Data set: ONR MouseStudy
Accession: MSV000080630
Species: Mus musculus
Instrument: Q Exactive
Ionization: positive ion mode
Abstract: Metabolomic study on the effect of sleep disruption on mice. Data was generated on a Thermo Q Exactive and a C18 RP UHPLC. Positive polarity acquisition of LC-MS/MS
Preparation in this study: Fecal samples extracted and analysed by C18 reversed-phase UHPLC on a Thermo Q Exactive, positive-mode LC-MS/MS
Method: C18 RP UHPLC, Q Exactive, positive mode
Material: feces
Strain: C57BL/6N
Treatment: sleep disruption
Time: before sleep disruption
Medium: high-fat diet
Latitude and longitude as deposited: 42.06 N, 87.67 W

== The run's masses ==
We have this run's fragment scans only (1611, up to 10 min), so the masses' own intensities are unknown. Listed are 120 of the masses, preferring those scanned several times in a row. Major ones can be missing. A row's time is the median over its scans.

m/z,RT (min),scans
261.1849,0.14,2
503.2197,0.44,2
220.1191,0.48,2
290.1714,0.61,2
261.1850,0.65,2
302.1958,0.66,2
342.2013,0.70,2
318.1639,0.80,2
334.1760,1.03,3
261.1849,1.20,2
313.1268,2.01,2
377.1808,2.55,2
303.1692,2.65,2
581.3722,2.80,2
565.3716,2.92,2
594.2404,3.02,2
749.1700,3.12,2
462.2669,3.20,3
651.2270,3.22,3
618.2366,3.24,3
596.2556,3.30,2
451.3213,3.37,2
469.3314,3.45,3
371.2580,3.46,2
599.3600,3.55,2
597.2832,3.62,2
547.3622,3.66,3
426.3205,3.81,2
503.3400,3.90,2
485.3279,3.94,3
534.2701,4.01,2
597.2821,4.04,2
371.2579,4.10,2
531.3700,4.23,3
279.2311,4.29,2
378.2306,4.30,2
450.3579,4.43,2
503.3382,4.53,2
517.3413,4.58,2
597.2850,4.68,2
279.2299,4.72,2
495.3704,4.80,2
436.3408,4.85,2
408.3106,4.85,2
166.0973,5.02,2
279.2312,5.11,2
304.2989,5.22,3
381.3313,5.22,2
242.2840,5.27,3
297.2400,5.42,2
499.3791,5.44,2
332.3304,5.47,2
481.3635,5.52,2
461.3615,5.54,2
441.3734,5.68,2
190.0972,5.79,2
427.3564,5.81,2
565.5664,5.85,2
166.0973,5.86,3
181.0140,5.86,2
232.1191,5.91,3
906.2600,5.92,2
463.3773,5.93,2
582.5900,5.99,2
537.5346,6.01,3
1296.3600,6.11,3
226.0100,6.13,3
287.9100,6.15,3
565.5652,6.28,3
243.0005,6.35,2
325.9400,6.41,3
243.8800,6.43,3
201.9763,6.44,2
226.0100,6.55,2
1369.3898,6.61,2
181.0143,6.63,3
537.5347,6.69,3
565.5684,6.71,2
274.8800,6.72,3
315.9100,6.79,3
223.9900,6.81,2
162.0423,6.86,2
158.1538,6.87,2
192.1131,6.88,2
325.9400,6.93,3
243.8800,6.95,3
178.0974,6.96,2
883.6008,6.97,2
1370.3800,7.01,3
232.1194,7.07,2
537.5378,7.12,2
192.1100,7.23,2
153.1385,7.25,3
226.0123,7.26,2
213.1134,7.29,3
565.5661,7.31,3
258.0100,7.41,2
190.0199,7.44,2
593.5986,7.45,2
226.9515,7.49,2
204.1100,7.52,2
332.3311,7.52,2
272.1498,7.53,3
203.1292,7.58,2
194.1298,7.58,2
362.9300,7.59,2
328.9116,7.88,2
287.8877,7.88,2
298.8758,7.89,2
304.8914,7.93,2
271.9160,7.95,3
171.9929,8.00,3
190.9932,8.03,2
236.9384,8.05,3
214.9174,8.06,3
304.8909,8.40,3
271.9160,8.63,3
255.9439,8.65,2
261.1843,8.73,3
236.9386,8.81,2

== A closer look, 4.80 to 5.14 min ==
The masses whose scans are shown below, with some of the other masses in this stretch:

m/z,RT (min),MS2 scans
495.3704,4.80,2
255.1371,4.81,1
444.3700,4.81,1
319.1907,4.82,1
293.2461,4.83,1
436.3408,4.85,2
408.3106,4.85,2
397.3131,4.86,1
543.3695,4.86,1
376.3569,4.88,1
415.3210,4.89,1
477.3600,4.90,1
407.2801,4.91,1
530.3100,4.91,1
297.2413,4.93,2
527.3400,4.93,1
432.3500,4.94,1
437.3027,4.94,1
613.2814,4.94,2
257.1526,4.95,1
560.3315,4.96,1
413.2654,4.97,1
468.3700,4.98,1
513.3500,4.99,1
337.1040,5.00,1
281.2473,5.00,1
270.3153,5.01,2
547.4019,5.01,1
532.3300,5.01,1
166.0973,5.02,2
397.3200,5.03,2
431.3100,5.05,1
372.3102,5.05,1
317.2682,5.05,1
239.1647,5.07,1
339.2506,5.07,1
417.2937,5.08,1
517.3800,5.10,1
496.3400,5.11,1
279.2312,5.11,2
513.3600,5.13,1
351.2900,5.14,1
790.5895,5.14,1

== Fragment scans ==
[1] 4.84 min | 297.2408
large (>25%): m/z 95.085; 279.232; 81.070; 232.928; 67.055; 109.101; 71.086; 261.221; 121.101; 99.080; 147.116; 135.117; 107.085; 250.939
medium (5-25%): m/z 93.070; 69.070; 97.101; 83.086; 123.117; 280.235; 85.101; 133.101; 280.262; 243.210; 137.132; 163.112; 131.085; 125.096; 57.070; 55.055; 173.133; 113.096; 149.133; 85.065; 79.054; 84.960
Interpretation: The ion is C18H33O3+. A better scan would help confirm this. Confidence 0.94.
Assigned peaks: 55.055 = C4H7+ | 57.070 = C4H9+ | 67.055 = C5H7+ | 69.070 = C5H9+ | 71.086 = C5H11+ | 79.054 = C6H7+ | 81.070 = C6H9+ | 83.086 = C6H11+ | 85.065 = C5H9O+ | 85.101 = C6H13+ | 93.070 = C7H9+ | 95.085 = C7H11+ | 97.101 = C7H13+ | 99.080 = C6H11O+ | 107.085 = C8H11+ | 109.101 = C8H13+ | 113.096 = C7H13O+ | 121.101 = C9H13+ | 123.117 = C9H15+ | 125.096 = C8H13O+ | 131.085 = C10H11+ | 133.101 = C10H13+ | 135.117 = C10H15+ | 137.132 = C10H17+ | 147.116 = C11H15+ | 149.133 = C11H17+ | 163.112 = C11H15O+ | 243.210 = C18H27+ (3 H2O lost) | 261.221 = C18H29O+ (2 H2O lost) | 279.232 = C18H31O2+ (H2O lost)

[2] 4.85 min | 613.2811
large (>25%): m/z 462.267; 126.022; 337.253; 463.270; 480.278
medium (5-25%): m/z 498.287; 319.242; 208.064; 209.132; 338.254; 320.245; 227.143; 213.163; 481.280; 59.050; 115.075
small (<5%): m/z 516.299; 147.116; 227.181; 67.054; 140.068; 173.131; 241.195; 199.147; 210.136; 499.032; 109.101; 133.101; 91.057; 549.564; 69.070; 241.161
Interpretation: [M+NH4]+ of C26H45NO10S2; a weak lead is 3-Sulfocholyltaurine, CC(CCC(=O)NCCS(=O)(=O)O)C1CCC2C3C(O)CC4CC(OS(=O)(=O)O)CCC4(C)C3CC(O)C12C or something close to it. Confidence 0.52. Class: Steroids and steroid derivatives.
Assigned peaks: 59.050 = C3H7O+ | 115.075 = C6H11O2+ | 126.022 = C2H8NO3S+ | 208.064 = C7H14NO4S+ | 213.163 = C16H21+ | 227.143 = C16H19O+ | 516.299 = C26H46NO7S+ (H3NO3S lost)
Structure candidates for C26H45NO10S2 [M+NH4]+, most likely first: 3-Sulfocholyltaurine, CC(CCC(=O)NCCS(=O)(=O)O)C1CCC2C3C(O)CC4CC(OS(=O)(=O)O)CCC4(C)C3CC(O)C12C: 0.28 | CC(CCC(=O)NCCS(=O)(=O)O)C1CCC2C3C(OS(=O)(=O)O)CC4CC(O)CCC4(C)C3CC(O)C12C: 0.14 | CC(CCC(=O)NCCS(=O)(=O)O)C1CCC2C3C(O)CC4CC(O)CCC4(C)C3CC(OS(=O)(=O)O)C12C (in silico): 0.03 | something else: 0.55

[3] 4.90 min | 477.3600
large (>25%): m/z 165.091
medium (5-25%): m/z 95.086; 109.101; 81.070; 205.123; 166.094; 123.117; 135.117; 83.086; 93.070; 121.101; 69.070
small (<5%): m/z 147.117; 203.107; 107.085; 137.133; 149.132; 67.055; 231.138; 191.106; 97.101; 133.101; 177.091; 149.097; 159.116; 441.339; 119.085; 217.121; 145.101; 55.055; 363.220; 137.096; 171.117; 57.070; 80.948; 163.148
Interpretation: The ion is C29H49O5+. Confidence 1.00. Class: Prenol lipids.
Assigned peaks: 69.070 = C5H9+ | 81.070 = C6H9+ | 83.086 = C6H11+ | 93.070 = C7H9+ | 95.086 = C7H11+ | 109.101 = C8H13+ | 121.101 = C9H13+ | 123.117 = C9H15+ | 135.117 = C10H15+ | 147.117 = C11H15+ | 165.091 = C10H13O2+ | 203.107 = C13H15O2+ | 205.123 = C13H17O2+

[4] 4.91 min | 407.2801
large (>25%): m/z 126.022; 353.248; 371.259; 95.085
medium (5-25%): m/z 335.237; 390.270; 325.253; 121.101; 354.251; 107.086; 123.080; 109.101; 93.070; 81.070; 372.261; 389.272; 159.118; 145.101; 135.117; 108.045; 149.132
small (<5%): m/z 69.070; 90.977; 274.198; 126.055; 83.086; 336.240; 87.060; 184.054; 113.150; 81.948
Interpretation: Ion C24H39O5+, likely [M+H]+ of C24H38O5; structure open. Confidence 0.95. Class: Steroids and steroid derivatives.
Assigned peaks: 69.070 = C5H9+ | 81.070 = C6H9+ | 83.086 = C6H11+ | 93.070 = C7H9+ | 95.085 = C7H11+ | 107.086 = C8H11+ | 109.101 = C8H13+ | 121.101 = C9H13+ | 123.080 = C8H11O+ | 135.117 = C10H15+ | 145.101 = C11H13+ | 149.132 = C11H17+ | 159.118 = C12H15+ | 325.253 = C23H33O+ | 335.237 = C24H31O+ | 353.248 = C24H33O2+ (3 H2O lost) | 371.259 = C24H35O3+ (2 H2O lost) | 389.272 = C24H37O4+ (H2O lost)

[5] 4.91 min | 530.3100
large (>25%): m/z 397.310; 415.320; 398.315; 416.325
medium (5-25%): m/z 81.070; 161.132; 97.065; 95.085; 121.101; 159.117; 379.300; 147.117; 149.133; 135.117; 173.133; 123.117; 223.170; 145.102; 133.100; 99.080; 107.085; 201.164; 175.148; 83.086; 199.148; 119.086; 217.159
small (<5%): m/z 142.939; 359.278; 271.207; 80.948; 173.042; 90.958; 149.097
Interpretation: Fragments with one fitting formula: 173.133 C13H17+, 161.132 C12H17+, 159.117 C12H15+, 149.133 C11H17+, 147.117 C11H15+, 145.102 C11H13+, 121.101 C9H13+, 119.086 C9H11+, 95.085 C7H11+, 83.086 C6H11+, 81.070 C6H9+. Tentative formulas, best first: C30H44NO7+, score 0.42; C28H45NNaO7+, score 0.09. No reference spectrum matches.

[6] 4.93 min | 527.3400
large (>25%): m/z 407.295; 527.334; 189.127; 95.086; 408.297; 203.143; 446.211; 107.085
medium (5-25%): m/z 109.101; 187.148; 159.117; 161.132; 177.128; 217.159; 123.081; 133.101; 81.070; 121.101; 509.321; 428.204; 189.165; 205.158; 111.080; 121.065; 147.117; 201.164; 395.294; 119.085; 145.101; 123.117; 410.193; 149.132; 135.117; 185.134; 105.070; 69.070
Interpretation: Fragments with one fitting formula: 159.117 C12H15+, 149.132 C11H17+, 147.117 C11H15+, 145.101 C11H13+, 135.117 C10H15+, 133.101 C10H13+, 123.117 C9H15+, 121.101 C9H13+, 119.085 C9H11+, 109.101 C8H13+, 107.085 C8H11+, 105.070 C8H9+, 95.086 C7H11+, 81.070 C6H9+, 69.070 C5H9+. Tentative formulas, best first: C29H51O6S+, score 0.19. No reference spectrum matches.

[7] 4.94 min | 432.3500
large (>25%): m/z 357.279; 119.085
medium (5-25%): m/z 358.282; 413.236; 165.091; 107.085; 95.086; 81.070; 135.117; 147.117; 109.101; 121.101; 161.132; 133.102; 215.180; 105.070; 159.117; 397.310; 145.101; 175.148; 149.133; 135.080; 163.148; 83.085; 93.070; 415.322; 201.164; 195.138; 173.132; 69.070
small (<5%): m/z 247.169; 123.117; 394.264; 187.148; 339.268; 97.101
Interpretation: Ion C27H46NO3+, likely [M+NH4]+ of C27H42O3; structure open. A better scan would help confirm this. Confidence 0.79.
Assigned peaks: 69.070 = C5H9+ | 81.070 = C6H9+ | 83.085 = C6H11+ | 93.070 = C7H9+ | 95.086 = C7H11+ | 105.070 = C8H9+ | 107.085 = C8H11+ | 109.101 = C8H13+ | 119.085 = C9H11+ | 121.101 = C9H13+ | 123.117 = C9H15+ | 133.102 = C10H13+ | 135.080 = C9H11O+ | 135.117 = C10H15+ | 145.101 = C11H13+ | 147.117 = C11H15+ | 149.133 = C11H17+ | 159.117 = C12H15+ | 161.132 = C12H17+ | 163.148 = C12H19+ | 165.091 = C10H13O2+ | 173.132 = C13H17+ | 175.148 = C13H19+ | 195.138 = C12H19O2+ | 201.164 = C15H21+ | 215.180 = C16H23+ | 247.169 = C16H23O2+ | 357.279 = C24H37O2+ (C3H9NO lost) | 397.310 = C27H41O2+ (H2O + NH3 lost) | 415.322 = C27H43O3+ (NH3 lost)

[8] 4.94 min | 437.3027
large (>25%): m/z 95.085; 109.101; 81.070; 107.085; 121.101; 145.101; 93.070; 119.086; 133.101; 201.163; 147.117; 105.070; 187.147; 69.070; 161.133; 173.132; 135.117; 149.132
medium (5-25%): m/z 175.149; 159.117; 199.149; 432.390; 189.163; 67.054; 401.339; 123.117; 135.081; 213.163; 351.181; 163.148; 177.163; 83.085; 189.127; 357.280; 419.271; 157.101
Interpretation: Comes out with scan 7, and together they fit one molecule, C27H42O3, as [M+NH4]+ there and [M+Na]+ here. That would make the ion C27H42NaO3+.
Assigned peaks: 67.054 = C5H7+ | 69.070 = C5H9+ | 81.070 = C6H9+ | 83.085 = C6H11+ | 93.070 = C7H9+ | 95.085 = C7H11+ | 105.070 = C8H9+ | 107.085 = C8H11+ | 109.101 = C8H13+ | 119.086 = C9H11+ | 121.101 = C9H13+ | 123.117 = C9H15+ | 133.101 = C10H13+ | 135.081 = C9H11O+ | 135.117 = C10H15+ | 145.101 = C11H13+ | 147.117 = C11H15+ | 149.132 = C11H17+ | 157.101 = C12H13+ | 159.117 = C12H15+ | 161.133 = C12H17+ | 163.148 = C12H19+ | 173.132 = C13H17+ | 175.149 = C13H19+ | 189.127 = C13H17O+ | 189.163 = C14H21+ | 199.149 = C15H19+ | 357.280 = C24H37O2+ (C3H5NaO lost)

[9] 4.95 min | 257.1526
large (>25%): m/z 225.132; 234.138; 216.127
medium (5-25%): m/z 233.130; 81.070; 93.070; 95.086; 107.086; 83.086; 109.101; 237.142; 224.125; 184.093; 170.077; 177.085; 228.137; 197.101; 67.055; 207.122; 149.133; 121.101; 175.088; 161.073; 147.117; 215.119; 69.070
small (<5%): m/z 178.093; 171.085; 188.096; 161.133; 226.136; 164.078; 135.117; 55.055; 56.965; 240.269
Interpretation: Fragments with one fitting formula: 149.133 C11H17+, 147.117 C11H15+, 121.101 C9H13+, 109.101 C8H13+, 107.086 C8H11+, 95.086 C7H11+, 93.070 C7H9+, 83.086 C6H11+, 81.070 C6H9+, 69.070 C5H9+, 67.055 C5H7+. Formula: undetermined. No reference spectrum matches.

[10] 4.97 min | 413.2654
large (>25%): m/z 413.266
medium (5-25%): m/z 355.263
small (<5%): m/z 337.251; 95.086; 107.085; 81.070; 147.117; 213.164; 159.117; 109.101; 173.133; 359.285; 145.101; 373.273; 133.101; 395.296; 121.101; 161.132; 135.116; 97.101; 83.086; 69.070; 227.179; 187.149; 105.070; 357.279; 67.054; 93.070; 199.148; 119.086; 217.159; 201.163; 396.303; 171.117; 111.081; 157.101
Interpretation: Ion C24H38NaO4+, likely [M+Na]+ of C24H38O4; structure open. Confidence 0.96. Class: Steroids and steroid derivatives.
Assigned peaks: 67.054 = C5H7+ | 69.070 = C5H9+ | 81.070 = C6H9+ | 83.086 = C6H11+ | 93.070 = C7H9+ | 95.086 = C7H11+ | 97.101 = C7H13+ | 105.070 = C8H9+ | 107.085 = C8H11+ | 109.101 = C8H13+ | 111.081 = C7H11O+ | 119.086 = C9H11+ | 121.101 = C9H13+ | 133.101 = C10H13+ | 135.116 = C10H15+ | 145.101 = C11H13+ | 147.117 = C11H15+ | 157.101 = C12H13+ | 159.117 = C12H15+ | 161.132 = C12H17+ | 171.117 = C13H15+ | 173.133 = C13H17+ | 187.149 = C14H19+ | 199.148 = C15H19+ | 201.163 = C15H21+ | 213.164 = C16H21+ | 217.159 = C15H21O+ | 227.179 = C17H23+ | 413.266 = C24H38NaO4+ precursor
Structure candidates for C24H38O4 [M+Na]+, most likely first: Apocholic acid, CC(CCC(=O)O)C1CCC2=C3CCC4CC(O)CCC4(C)C3CC(O)C21C: 0.21 | 3a,7k-chenodeoxy-cholic-acid, CC(CCC(=O)O)C1CCC2C3C(=O)CC4CC(O)CCC4(C)C3CCC12C: 0.19 | 6beta-Hydroxy-3-oxo-5beta-cholan-24-oic Acid, CC(CCC(=O)O)C1CCC2C3CC(O)C4CC(=O)CCC4(C)C3CCC12C: 0.06 | 3beta-Hydroxy-11-oxo-5beta-cholan-24-oic Acid, CC(CCC(=O)O)C1CCC2C3CCC4CC(O)CCC4(C)C3C(=O)CC12C: 0.06 | something else: 0.48

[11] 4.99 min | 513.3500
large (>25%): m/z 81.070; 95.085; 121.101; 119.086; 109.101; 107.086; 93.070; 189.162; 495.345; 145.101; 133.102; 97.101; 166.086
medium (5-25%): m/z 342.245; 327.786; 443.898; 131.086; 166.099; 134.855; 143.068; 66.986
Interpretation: Fragments with one fitting formula: 145.101 C11H13+, 133.102 C10H13+, 131.086 C10H11+, 121.101 C9H13+, 119.086 C9H11+, 107.086 C8H11+, 97.101 C7H13+, 95.085 C7H11+, 93.070 C7H9+, 81.070 C6H9+. Formula: undetermined. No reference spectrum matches.

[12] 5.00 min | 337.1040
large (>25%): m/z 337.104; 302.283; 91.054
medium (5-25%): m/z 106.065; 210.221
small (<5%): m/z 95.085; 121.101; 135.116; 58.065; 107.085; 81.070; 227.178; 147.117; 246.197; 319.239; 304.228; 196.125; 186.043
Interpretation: Ion formula probably C18H18NaO5+. The call may need more than this one scan.

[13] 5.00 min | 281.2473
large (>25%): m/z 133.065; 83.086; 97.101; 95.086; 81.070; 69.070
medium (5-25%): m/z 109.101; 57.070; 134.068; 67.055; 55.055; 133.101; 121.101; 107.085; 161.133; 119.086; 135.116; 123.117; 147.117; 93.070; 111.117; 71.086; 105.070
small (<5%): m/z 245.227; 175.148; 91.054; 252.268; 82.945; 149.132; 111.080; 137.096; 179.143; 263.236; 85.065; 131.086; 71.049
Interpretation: The ion is C18H33O2+. Confidence 1.00.
Assigned peaks: 55.055 = C4H7+ | 57.070 = C4H9+ | 67.055 = C5H7+ | 69.070 = C5H9+ | 71.086 = C5H11+ | 81.070 = C6H9+ | 83.086 = C6H11+ | 93.070 = C7H9+ | 95.086 = C7H11+ | 97.101 = C7H13+ | 105.070 = C8H9+ | 107.085 = C8H11+ | 109.101 = C8H13+ | 111.117 = C8H15+ | 119.086 = C9H11+ | 121.101 = C9H13+ | 123.117 = C9H15+ | 133.101 = C10H13+ | 135.116 = C10H15+ | 147.117 = C11H15+ | 245.227 = C18H29+ (2 H2O lost)

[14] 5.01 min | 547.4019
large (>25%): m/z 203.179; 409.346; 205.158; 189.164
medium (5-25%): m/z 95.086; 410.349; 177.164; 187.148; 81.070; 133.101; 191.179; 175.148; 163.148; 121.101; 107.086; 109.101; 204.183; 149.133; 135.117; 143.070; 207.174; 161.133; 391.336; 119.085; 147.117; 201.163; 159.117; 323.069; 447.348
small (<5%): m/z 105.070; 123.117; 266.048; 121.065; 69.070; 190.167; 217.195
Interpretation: Ion C33H55O6+, likely [M+H]+ of C33H54O6; structure open. Confidence 0.91. Class: Prenol lipids.
Assigned peaks: 81.070 = C6H9+ | 95.086 = C7H11+ | 105.070 = C8H9+ | 107.086 = C8H11+ | 109.101 = C8H13+ | 119.085 = C9H11+ | 121.065 = C8H9O+ | 121.101 = C9H13+ | 123.117 = C9H15+ | 133.101 = C10H13+ | 135.117 = C10H15+ | 143.070 = C7H11O3+ | 147.117 = C11H15+ | 149.133 = C11H17+ | 159.117 = C12H15+ | 161.133 = C12H17+ | 163.148 = C12H19+ | 175.148 = C13H19+ | 177.164 = C13H21+ | 187.148 = C14H19+ | 189.164 = C14H21+ | 191.179 = C14H23+ | 201.163 = C15H21+ | 203.179 = C15H23+ | 205.158 = C14H21O+ | 207.174 = C14H23O+ | 409.346 = C29H45O+ | 447.348 = C28H47O4+
Structure candidates for C33H54O6 [M+H]+, most likely first: CC1(C)CCC2(C(=O)OCC(O)CO)CCC3(C)C(=CCC4C5(C)CC(O)C(O)C(C)(C)C5CCC43C)C2C1 (in silico): 0.08 | CC1CCC2(C(=O)OCC(O)CO)CCC3(C)C(=CCC4C5(C)CC(O)C(O)C(C)(C)C5CCC43C)C2C1C (in silico): 0.06 | something else: 0.86

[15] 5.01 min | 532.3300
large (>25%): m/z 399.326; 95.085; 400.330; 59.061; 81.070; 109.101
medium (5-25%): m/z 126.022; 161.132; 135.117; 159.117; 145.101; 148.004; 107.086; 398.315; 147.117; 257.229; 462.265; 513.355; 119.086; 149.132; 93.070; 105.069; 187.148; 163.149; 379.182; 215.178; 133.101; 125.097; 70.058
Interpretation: Fragments with one fitting formula: 163.149 C12H19+, 159.117 C12H15+, 149.132 C11H17+, 147.117 C11H15+, 145.101 C11H13+, 119.086 C9H11+, 109.101 C8H13+, 107.086 C8H11+, 95.085 C7H11+, 93.070 C7H9+, 81.070 C6H9+, 59.061 C2H7N2+. Formula: undetermined. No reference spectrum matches.

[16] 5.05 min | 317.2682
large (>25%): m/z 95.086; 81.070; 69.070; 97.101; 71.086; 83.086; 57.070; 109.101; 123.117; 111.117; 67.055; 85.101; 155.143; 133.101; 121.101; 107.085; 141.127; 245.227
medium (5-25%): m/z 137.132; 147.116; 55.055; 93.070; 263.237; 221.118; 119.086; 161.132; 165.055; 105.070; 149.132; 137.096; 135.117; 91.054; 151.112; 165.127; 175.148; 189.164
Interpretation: Tentative: 9,10-Dihydroxystearic acid (C18H36O4, [M+H]+), OC(CCCCCCCC)C(O)CCCCCCCC(=O)O, or a close isomer. Lipid shorthand: FA 18:0;O2. Branching and double-bond position are not determined by this spectrum. Compound class: Fatty Acyls.
Assigned peaks: 55.055 = C4H7+ | 57.070 = C4H9+ | 67.055 = C5H7+ | 69.070 = C5H9+ | 71.086 = C5H11+ | 81.070 = C6H9+ | 83.086 = C6H11+ | 95.086 = C7H11+ | 97.101 = C7H13+ | 109.101 = C8H13+ | 263.237 = C18H31O+ (3 H2O lost)

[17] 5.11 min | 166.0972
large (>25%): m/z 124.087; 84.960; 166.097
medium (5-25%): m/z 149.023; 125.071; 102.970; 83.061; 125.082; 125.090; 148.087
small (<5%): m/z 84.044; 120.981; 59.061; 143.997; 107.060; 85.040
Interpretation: Ion C8H12N3O+, likely [M+H]+ of C8H11N3O; structure open. Confidence 0.87.
Assigned peaks: 83.061 = C4H7N2+ (C4H5NO lost) | 124.087 = C6H10N3+ (C2H2O lost) | 125.071 = C6H9N2O+ (C2H3N lost) | 148.087 = C8H10N3+ (H2O lost) | 166.097 = C8H12N3O+ precursor
Structure candidates for C8H11N3O [M+H]+, most likely first: N-(2,4-diaminophenyl)acetamide, CC(=O)Nc1ccc(N)cc1N: 0.08 | CC(=O)Nc1cnc(C)nc1C (in silico): 0.05 | N-(2,5-dimethylpyrimidin-4-yl)acetamide, CC(=O)Nc1nc(C)ncc1C (in silico): 0.03 | something else: 0.84

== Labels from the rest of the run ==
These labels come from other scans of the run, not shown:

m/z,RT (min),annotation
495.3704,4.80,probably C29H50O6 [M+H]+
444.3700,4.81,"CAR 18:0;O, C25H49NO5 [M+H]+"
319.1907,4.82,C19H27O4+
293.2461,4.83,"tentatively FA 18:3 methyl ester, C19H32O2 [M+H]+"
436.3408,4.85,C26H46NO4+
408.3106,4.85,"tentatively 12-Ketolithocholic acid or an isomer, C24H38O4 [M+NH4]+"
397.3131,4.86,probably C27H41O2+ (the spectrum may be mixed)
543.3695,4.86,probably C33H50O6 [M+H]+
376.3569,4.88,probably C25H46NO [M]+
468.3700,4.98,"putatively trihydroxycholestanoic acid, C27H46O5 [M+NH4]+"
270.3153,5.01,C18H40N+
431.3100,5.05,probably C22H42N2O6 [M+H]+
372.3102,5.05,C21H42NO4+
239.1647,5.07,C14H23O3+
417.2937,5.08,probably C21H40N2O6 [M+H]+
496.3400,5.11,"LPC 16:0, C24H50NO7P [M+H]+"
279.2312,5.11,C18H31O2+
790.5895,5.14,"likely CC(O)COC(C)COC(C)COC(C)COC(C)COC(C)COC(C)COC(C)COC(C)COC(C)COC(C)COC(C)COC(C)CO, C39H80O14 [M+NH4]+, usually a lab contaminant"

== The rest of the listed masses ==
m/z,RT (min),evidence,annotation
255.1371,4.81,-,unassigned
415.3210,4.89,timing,probably [M+H]+ of the molecule that gives 432.3500 (C27H42O3)
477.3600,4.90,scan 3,C29H49O5+
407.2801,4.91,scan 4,probably C24H38O5 [M+H]+
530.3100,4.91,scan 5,unassigned
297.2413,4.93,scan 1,probably C18H33O3+
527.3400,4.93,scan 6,unassigned
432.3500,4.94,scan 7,probably C27H42O3 [M+NH4]+
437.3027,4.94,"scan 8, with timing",probably [M+Na]+ of the molecule that gives 432.3500 (C27H42O3)
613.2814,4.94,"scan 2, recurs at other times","tentatively 3-Sulfocholyltaurine or an isomer, C26H45NO10S2 [M+NH4]+ (perhaps background, or a peak's tail)"
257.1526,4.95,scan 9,unassigned
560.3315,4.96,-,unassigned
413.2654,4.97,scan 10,probably C24H38O4 [M+Na]+
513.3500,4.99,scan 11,unassigned
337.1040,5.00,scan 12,tentatively C18H18NaO5+
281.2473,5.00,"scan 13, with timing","probably [M+H-2H2O]+ of the molecule that gives 317.2682 (tentatively 9,10-Dihydroxystearic acid or an isomer)"
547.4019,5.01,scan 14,probably C33H54O6 [M+H]+
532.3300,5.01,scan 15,unassigned
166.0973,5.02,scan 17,probably C8H11N3O [M+H]+
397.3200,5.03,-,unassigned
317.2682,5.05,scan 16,"tentatively 9,10-Dihydroxystearic acid or an isomer, C18H36O4 [M+H]+"
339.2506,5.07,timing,"probably [M+Na]+ of the molecule that gives 317.2682 (tentatively 9,10-Dihydroxystearic acid or an isomer)"
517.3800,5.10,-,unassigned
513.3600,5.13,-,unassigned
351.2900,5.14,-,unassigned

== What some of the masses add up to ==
- At 4.94 min, 3 masses probably come from one molecule, C27H42O3: 432.3500 [M+NH4]+, 415.3210 [M+H]+ and 437.3027 [M+Na]+.
- At 5.05 min, 3 masses probably come from one molecule, tentatively 9,10-Dihydroxystearic acid or an isomer (C18H36O4): 317.2682 [M+H]+, 339.2506 [M+Na]+ and 281.2473 [M+H-2H2O]+.